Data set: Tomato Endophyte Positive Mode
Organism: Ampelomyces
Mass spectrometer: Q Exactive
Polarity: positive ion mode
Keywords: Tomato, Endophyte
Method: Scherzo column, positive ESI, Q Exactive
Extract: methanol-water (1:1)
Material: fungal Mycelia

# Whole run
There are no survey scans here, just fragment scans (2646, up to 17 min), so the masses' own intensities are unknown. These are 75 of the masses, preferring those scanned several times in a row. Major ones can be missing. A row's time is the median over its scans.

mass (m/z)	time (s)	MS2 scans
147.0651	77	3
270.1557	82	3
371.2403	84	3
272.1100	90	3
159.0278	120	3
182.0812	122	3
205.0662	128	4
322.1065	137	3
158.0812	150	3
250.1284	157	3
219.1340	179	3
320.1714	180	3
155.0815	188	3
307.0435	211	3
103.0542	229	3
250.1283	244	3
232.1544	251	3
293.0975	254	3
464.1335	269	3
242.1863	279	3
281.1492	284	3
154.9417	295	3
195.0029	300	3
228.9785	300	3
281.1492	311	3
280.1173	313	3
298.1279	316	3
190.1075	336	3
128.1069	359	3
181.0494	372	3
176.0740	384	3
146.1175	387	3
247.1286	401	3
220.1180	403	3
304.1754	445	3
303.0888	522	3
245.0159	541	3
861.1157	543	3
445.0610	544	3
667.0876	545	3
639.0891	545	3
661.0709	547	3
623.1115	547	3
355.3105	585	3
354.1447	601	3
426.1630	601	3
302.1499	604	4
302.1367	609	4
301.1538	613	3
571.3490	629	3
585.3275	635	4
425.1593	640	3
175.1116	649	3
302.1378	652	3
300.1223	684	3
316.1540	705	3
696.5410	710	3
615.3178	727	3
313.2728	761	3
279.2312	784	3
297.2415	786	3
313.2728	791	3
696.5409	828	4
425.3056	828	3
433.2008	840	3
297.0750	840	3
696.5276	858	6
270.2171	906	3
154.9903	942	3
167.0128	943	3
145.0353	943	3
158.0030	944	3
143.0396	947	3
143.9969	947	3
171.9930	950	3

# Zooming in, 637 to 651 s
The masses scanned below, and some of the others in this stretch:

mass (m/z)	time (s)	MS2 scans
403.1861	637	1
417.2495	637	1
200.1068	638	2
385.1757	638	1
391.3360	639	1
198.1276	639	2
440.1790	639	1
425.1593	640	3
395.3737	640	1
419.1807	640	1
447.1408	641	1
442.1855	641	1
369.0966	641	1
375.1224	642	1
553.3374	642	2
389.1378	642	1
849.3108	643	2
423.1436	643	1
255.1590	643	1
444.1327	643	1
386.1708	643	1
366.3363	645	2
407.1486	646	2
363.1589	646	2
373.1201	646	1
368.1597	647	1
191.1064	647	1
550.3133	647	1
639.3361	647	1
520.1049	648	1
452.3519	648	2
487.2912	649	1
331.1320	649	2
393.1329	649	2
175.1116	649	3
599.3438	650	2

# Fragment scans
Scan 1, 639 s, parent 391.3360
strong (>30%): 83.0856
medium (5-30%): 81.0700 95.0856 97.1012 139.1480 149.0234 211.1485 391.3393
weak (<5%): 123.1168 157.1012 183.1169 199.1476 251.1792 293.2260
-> Ion formula probably C29H43+.
Fragment ions: m/z 391.3393 C29H43+ precursor; m/z 211.1485 C16H19+ (C13H24 lost); m/z 183.1169 C14H15+; m/z 139.1480 C10H19+; m/z 97.1012 C7H13+; m/z 95.0856 C7H11+; m/z 83.0856 C6H11+; m/z 81.0700 C6H9+

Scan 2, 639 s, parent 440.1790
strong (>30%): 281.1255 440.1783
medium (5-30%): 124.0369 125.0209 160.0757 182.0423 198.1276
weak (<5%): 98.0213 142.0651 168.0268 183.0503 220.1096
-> Formula candidates: C21H27N3NaO6+, score 0.29. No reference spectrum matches.

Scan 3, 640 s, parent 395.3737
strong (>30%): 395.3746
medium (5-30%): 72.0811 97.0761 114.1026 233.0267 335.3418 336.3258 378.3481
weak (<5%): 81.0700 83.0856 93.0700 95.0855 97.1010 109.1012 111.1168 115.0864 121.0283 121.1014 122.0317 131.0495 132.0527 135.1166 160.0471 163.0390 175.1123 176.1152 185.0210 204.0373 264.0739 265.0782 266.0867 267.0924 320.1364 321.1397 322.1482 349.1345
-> Ion C23H47N4O+, likely [M+H]+ of C23H46N4O; structure open. Class: Fatty Acyls.
Fragment ions: m/z 395.3746 C23H47N4O+ precursor; m/z 378.3481 C23H44N3O+ (NH3 lost); m/z 336.3258 C22H42NO+ (CH5N3 lost); m/z 335.3418 C22H43N2+ (CH4N2O lost); m/z 175.1123 C12H15O+; m/z 135.1166 C10H15+; m/z 131.0495 C9H7O+; m/z 121.1014 C9H13+; m/z 115.0864 C5H11N2O+; m/z 114.1026 C5H12N3+; m/z 109.1012 C8H13+; m/z 97.1010 C7H13+; m/z 97.0761 C5H9N2+; m/z 95.0855 C7H11+; m/z 93.0700 C7H9+; m/z 83.0856 C6H11+; m/z 81.0700 C6H9+; m/z 72.0811 C4H10N+

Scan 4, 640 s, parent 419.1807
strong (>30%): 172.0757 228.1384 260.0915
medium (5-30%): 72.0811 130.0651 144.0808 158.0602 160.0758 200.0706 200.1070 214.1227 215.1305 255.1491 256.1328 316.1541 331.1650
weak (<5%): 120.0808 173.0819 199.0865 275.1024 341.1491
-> Ion C21H27N2O7+, likely [M+H]+ of C21H26N2O7; structure open.
Fragment ions: m/z 341.1491 C19H21N2O4+ (C2H6O3 lost); m/z 331.1650 C18H23N2O4+ (C3H4O3 lost); m/z 316.1541 C18H22NO4+ (C3H5NO3 lost); m/z 260.0915 C14H14NO4+ (C7H13NO3 lost); m/z 256.1328 C16H18NO2+ (C5H9NO5 lost); m/z 255.1491 C16H19N2O+ (C5H8O6 lost); m/z 228.1384 C15H18NO+ (C6H9NO6 lost); m/z 214.1227 C14H16NO+; m/z 200.1070 C13H14NO+; m/z 200.0706 C12H10NO2+; m/z 199.0865 C12H11N2O+; m/z 172.0757 C11H10NO+; m/z 160.0758 C10H10NO+; m/z 158.0602 C10H8NO+; m/z 144.0808 C10H10N+; m/z 130.0651 C9H8N+; m/z 120.0808 C8H10N+; m/z 72.0811 C4H10N+

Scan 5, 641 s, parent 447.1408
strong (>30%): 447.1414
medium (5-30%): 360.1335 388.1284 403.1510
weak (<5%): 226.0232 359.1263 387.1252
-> Ion C24H24NaO7+, likely [M+Na]+ of C24H24O7; structure open.
Fragment ions: m/z 447.1414 C24H24NaO7+ precursor; m/z 403.1510 C23H24NaO5+ (CO2 lost); m/z 388.1284 C22H21NaO5+•; m/z 360.1335 C21H21NaO4+•
Candidates for C24H24O7 [M+Na]+, with the chance of each: Butyrolactone I, COC(=O)C1(Cc2ccc(O)c(CC=C(C)C)c2)OC(=O)C(O)=C1c1ccc(O)cc1 12%; something else 88%

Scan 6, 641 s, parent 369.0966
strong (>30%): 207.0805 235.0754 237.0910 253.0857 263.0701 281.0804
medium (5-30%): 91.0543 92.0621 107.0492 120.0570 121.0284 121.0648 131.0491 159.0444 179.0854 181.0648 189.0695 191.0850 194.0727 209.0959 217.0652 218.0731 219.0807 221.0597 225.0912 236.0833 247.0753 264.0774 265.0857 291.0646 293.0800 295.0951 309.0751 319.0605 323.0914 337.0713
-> Ion formula C20H17O7+; adduct and structure open.
Fragment ions: m/z 337.0713 C19H13O6+ (CH4O lost); m/z 323.0914 C19H15O5+ (CH2O2 lost); m/z 319.0605 C19H11O5+; m/z 309.0751 C18H13O5+ (C2H4O2 lost); m/z 293.0800 C18H13O4+ (C2H4O3 lost); m/z 291.0646 C18H11O4+ (C2H6O3 lost); m/z 281.0804 C17H13O4+ (C3H4O3 lost); m/z 265.0857 C17H13O3+ (C3H4O4 lost); m/z 263.0701 C17H11O3+ (C3H6O4 lost); m/z 253.0857 C16H13O3+ (C4H4O4 lost); m/z 247.0753 C17H11O2+ (C3H6O5 lost); m/z 237.0910 C16H13O2+ (C4H4O5 lost); m/z 235.0754 C16H11O2+ (C4H6O5 lost); m/z 225.0912 C15H13O2+ (C5H4O5 lost); m/z 221.0597 C15H9O2+ (C5H8O5 lost); m/z 219.0807 C16H11O+ (C4H6O6 lost); m/z 217.0652 C16H9O+ (C4H8O6 lost); m/z 209.0959 C15H13O+ (C5H4O6 lost); m/z 207.0805 C15H11O+ (C5H6O6 lost); m/z 191.0850 C15H11+ (C5H6O7 lost); m/z 189.0695 C15H9+ (C5H8O7 lost); m/z 181.0648 C13H9O+ (C7H8O6 lost); m/z 179.0854 C14H11+ (C6H6O7 lost); m/z 159.0444 C10H7O2+; m/z 131.0491 C9H7O+; m/z 121.0648 C8H9O+; m/z 121.0284 C7H5O2+; m/z 120.0570 C8H8O+•; m/z 107.0492 C7H7O+; m/z 91.0543 C7H7+

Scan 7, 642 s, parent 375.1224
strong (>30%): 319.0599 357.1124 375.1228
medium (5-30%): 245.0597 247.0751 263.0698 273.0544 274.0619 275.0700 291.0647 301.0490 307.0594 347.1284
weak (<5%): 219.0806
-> Ion formula C23H19O5+; adduct and structure open.
Fragment ions: m/z 375.1228 C23H19O5+ precursor; m/z 357.1124 C23H17O4+ (H2O lost); m/z 347.1284 C22H19O4+ (CO lost); m/z 319.0599 C19H11O5+ (C4H8 lost); m/z 307.0594 C18H11O5+ (C5H8 lost); m/z 291.0647 C18H11O4+ (C5H8O lost); m/z 275.0700 C18H11O3+ (C5H8O2 lost); m/z 263.0698 C17H11O3+ (C6H8O2 lost); m/z 247.0751 C17H11O2+ (C6H8O3 lost); m/z 245.0597 C17H9O2+ (C6H10O3 lost)

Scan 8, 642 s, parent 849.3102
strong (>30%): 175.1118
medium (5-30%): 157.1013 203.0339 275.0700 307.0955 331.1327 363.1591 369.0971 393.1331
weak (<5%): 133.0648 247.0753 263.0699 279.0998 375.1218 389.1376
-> [2M+H]+ of C24H24O7; best candidate, uncertain: Butyrolactone I, COC(=O)C1(Cc2ccc(O)c(CC=C(C)C)c2)OC(=O)C(O)=C1c1ccc(O)cc1. Another ion of the same compound would help confirm this.
Fragment ions: m/z 393.1331 C23H21O6+; m/z 389.1376 C24H21O5+; m/z 369.0971 C20H17O7+; m/z 363.1591 C23H23O4+; m/z 331.1327 C22H19O3+; m/z 307.0955 C19H15O4+; m/z 275.0700 C18H11O3+; m/z 203.0339 C11H7O4+; m/z 175.1118 C12H15O+; m/z 157.1013 C12H13+

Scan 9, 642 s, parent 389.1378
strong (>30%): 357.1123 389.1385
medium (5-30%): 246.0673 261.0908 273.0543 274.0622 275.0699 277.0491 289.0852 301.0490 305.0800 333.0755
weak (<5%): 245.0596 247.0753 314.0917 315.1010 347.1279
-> Ion formula probably C24H21O5+.
Fragment ions: m/z 389.1385 C24H21O5+ precursor; m/z 357.1123 C23H17O4+ (CH4O lost); m/z 333.0755 C20H13O5+ (C4H8 lost); m/z 305.0800 C19H13O4+ (C5H8O lost); m/z 289.0852 C19H13O3+ (C5H8O2 lost); m/z 277.0491 C17H9O4+ (C7H12O lost); m/z 275.0699 C18H11O3+ (C6H10O2 lost); m/z 274.0622 C18H10O3+•; m/z 261.0908 C18H13O2+ (C6H8O3 lost)

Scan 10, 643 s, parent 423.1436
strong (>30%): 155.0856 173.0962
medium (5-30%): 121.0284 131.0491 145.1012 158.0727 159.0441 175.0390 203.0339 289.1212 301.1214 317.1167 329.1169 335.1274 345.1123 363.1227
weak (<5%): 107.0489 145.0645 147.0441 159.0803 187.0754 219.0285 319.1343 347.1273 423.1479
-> Ion C24H23O7+, likely [M+H]+ of C24H22O7; structure open.
Fragment ions: m/z 423.1479 C24H23O7+ precursor; m/z 363.1227 C22H19O5+ (C2H4O2 lost); m/z 345.1123 C22H17O4+ (C2H6O3 lost); m/z 335.1274 C21H19O4+ (C3H4O3 lost); m/z 329.1169 C22H17O3+ (C2H6O4 lost); m/z 317.1167 C21H17O3+ (C3H6O4 lost); m/z 301.1214 C21H17O2+ (C3H6O5 lost); m/z 289.1212 C20H17O2+ (C4H6O5 lost); m/z 203.0339 C11H7O4+; m/z 187.0754 C12H11O2+; m/z 175.0390 C10H7O3+; m/z 173.0962 C12H13O+; m/z 159.0441 C10H7O2+; m/z 158.0727 C11H10O+•; m/z 155.0856 C12H11+; m/z 147.0441 C9H7O2+; m/z 145.1012 C11H13+; m/z 145.0645 C10H9O+; m/z 131.0491 C9H7O+; m/z 121.0284 C7H5O2+
Candidates, with the chance of each: Aspernolide E, COC(=O)C1(Cc2ccc3c(c2)C=CC(C)(C)O3)OC(=O)C(O)=C1c1ccc(O)cc1 as [M+H]+ 7%; Butyrolactone III, COC(=O)C1(Cc2ccc(O)c(CC3OC3(C)C)c2)OC(=O)C(O)=C1c1ccc(O)cc1 as [M+H-H2O]+ 4%; something else 89%

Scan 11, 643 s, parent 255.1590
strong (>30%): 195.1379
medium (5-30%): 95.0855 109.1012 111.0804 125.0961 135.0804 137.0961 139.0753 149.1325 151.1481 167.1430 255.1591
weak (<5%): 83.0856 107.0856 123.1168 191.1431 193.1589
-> Ion formula C14H23O4+; adduct and structure open.
Fragment ions: m/z 255.1591 C14H23O4+ precursor; m/z 195.1379 C12H19O2+ (C2H4O2 lost); m/z 193.1589 C13H21O+ (CH2O3 lost); m/z 191.1431 C13H19O+ (CH2O2 + H2O lost); m/z 167.1430 C11H19O+ (C3H4O3 lost); m/z 151.1481 C11H19+ (C3H4O4 lost); m/z 149.1325 C11H17+ (C3H6O4 lost); m/z 139.0753 C8H11O2+ (C6H12O2 lost); m/z 137.0961 C9H13O+ (C5H10O3 lost); m/z 135.0804 C9H11O+ (C5H12O3 lost); m/z 125.0961 C8H13O+ (C6H10O3 lost); m/z 111.0804 C7H11O+ (C7H12O3 lost); m/z 109.1012 C8H13+ (C6H10O4 lost); m/z 107.0856 C8H11+ (C6H12O4 lost); m/z 95.0855 C7H11+ (C7H12O4 lost)

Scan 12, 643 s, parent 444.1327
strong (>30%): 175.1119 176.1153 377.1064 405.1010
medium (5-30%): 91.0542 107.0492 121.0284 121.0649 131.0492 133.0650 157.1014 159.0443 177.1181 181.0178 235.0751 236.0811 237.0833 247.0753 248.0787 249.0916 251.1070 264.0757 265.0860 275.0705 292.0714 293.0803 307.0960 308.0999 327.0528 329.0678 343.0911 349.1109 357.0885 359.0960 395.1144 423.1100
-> Low-mass fragments fit 157.1014 C12H13+, 121.0649 C8H9O+, 107.0492 C7H7O+, 91.0542 C7H7+. Formula: undetermined. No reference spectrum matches.

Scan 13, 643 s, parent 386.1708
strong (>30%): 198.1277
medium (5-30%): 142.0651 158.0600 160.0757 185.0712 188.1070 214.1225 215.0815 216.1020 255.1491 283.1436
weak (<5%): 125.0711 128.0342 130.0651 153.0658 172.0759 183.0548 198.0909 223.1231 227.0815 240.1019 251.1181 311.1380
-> Ion formula probably C20H24N3O5+.
Fragment ions: m/z 311.1380 C18H19N2O3+ (C2H5NO2 lost); m/z 283.1436 C17H19N2O2+ (C3H5NO3 lost); m/z 255.1491 C16H19N2O+ (C4H5NO4 lost); m/z 240.1019 C15H14NO2+ (C5H10N2O3 lost); m/z 227.0815 C13H11N2O2+ (C7H13NO3 lost); m/z 216.1020 C13H14NO2+ (C7H10N2O3 lost); m/z 215.0815 C12H11N2O2+ (C8H13NO3 lost); m/z 214.1225 C14H16NO+ (C6H8N2O4 lost); m/z 198.1277 C14H16N+ (C6H8N2O5 lost); m/z 198.0909 C13H12NO+ (C7H12N2O4 lost); m/z 188.1070 C12H14NO+ (C8H10N2O4 lost); m/z 185.0712 C11H9N2O+; m/z 183.0548 C11H7N2O+; m/z 172.0759 C11H10NO+; m/z 160.0757 C10H10NO+; m/z 158.0600 C10H8NO+; m/z 142.0651 C10H8N+; m/z 128.0342 C5H6NO3+

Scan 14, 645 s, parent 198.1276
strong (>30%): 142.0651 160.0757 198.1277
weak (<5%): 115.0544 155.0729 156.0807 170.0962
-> Ion formula C14H16N+; adduct and structure open.
Fragment ions: m/z 198.1277 C14H16N+ precursor; m/z 170.0962 C12H12N+ (C2H4 lost); m/z 156.0807 C11H10N+ (C3H6 lost); m/z 142.0651 C10H8N+ (C4H8 lost)

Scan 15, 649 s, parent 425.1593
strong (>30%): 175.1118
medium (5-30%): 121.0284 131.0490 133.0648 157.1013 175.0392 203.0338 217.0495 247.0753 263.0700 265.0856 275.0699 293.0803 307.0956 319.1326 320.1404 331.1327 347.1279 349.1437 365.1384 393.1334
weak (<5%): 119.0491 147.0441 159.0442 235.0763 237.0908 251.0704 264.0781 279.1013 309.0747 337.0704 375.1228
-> Comes out with scan 8, and together they fit one molecule, C24H24O7, as [2M+H]+ there and [M+H]+ here. Tentatively Butyrolactone I, COC(=O)C1(Cc2ccc(O)c(CC=C(C)C)c2)OC(=O)C(O)=C1c1ccc(O)cc1 or a related isomer (C24H24O7, [M+H]+).
Fragment ions: m/z 393.1334 C23H21O6+ (CH4O lost); m/z 365.1384 C22H21O5+ (C2H4O2 lost); m/z 349.1437 C22H21O4+ (C2H4O3 lost); m/z 347.1279 C22H19O4+ (C2H6O3 lost); m/z 337.0704 C19H13O6+ (C5H12O lost); m/z 331.1327 C22H19O3+ (C2H6O4 lost); m/z 319.1326 C21H19O3+ (C3H6O4 lost); m/z 307.0956 C19H15O4+ (C5H10O3 lost); m/z 293.0803 C18H13O4+ (C6H12O3 lost); m/z 275.0699 C18H11O3+ (C6H14O4 lost); m/z 265.0856 C17H13O3+ (C7H12O4 lost); m/z 263.0700 C17H11O3+ (C7H14O4 lost); m/z 247.0753 C17H11O2+ (C7H14O5 lost); m/z 237.0908 C16H13O2+ (C8H12O5 lost); m/z 235.0763 C16H11O2+ (C8H14O5 lost); m/z 217.0495 C12H9O4+; m/z 203.0338 C11H7O4+; m/z 175.1118 C12H15O+; m/z 175.0392 C10H7O3+; m/z 157.1013 C12H13+; m/z 133.0648 C9H9O+; m/z 131.0490 C9H7O+; m/z 121.0284 C7H5O2+

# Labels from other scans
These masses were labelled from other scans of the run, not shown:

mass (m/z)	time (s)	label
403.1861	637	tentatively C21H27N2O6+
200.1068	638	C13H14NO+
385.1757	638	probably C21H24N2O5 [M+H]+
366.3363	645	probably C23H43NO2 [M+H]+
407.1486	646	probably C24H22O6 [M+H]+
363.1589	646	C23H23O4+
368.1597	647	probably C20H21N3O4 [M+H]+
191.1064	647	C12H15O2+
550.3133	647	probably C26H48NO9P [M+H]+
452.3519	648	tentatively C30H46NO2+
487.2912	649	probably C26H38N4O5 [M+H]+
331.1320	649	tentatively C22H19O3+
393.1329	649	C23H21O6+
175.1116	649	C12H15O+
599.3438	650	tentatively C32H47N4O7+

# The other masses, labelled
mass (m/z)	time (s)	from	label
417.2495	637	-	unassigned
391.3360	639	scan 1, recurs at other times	tentatively C29H43+ (perhaps background, or a peak's tail)
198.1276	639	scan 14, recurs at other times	C14H16N+ (perhaps background, or a peak's tail)
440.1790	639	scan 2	unassigned
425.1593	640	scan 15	tentatively Butyrolactone I or an isomer, C24H24O7 [M+H]+
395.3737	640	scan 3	probably C23H46N4O [M+H]+
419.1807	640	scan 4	probably C21H26N2O7 [M+H]+
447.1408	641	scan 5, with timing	probably [M+Na]+ of the molecule that gives 425.1593 (tentatively Butyrolactone I or an isomer)
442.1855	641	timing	probably [M+NH4]+ of the molecule that gives 425.1593 (tentatively Butyrolactone I or an isomer)
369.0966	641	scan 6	C20H17O7+
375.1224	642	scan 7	C23H19O5+
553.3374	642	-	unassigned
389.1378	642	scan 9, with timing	probably [M+H-H2O]+ of the molecule that gives 407.1486 (C24H22O6)
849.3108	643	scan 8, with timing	probably [2M+H]+ of the molecule that gives 425.1593 (tentatively Butyrolactone I or an isomer)
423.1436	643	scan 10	probably C24H22O7 [M+H]+
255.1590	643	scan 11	C14H23O4+
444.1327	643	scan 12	unassigned
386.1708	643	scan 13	tentatively C20H24N3O5+
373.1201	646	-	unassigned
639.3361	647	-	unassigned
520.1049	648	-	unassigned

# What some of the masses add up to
- At 640 s, 4 masses probably come from one molecule, tentatively Butyrolactone I or an isomer (C24H24O7): 425.1593 [M+H]+, 447.1408 [M+Na]+, 442.1855 [M+NH4]+ and 849.3108 [2M+H]+.
- At 646 s, 2 masses probably come from one molecule, C24H22O6: 407.1486 [M+H]+ and 389.1378 [M+H-H2O]+.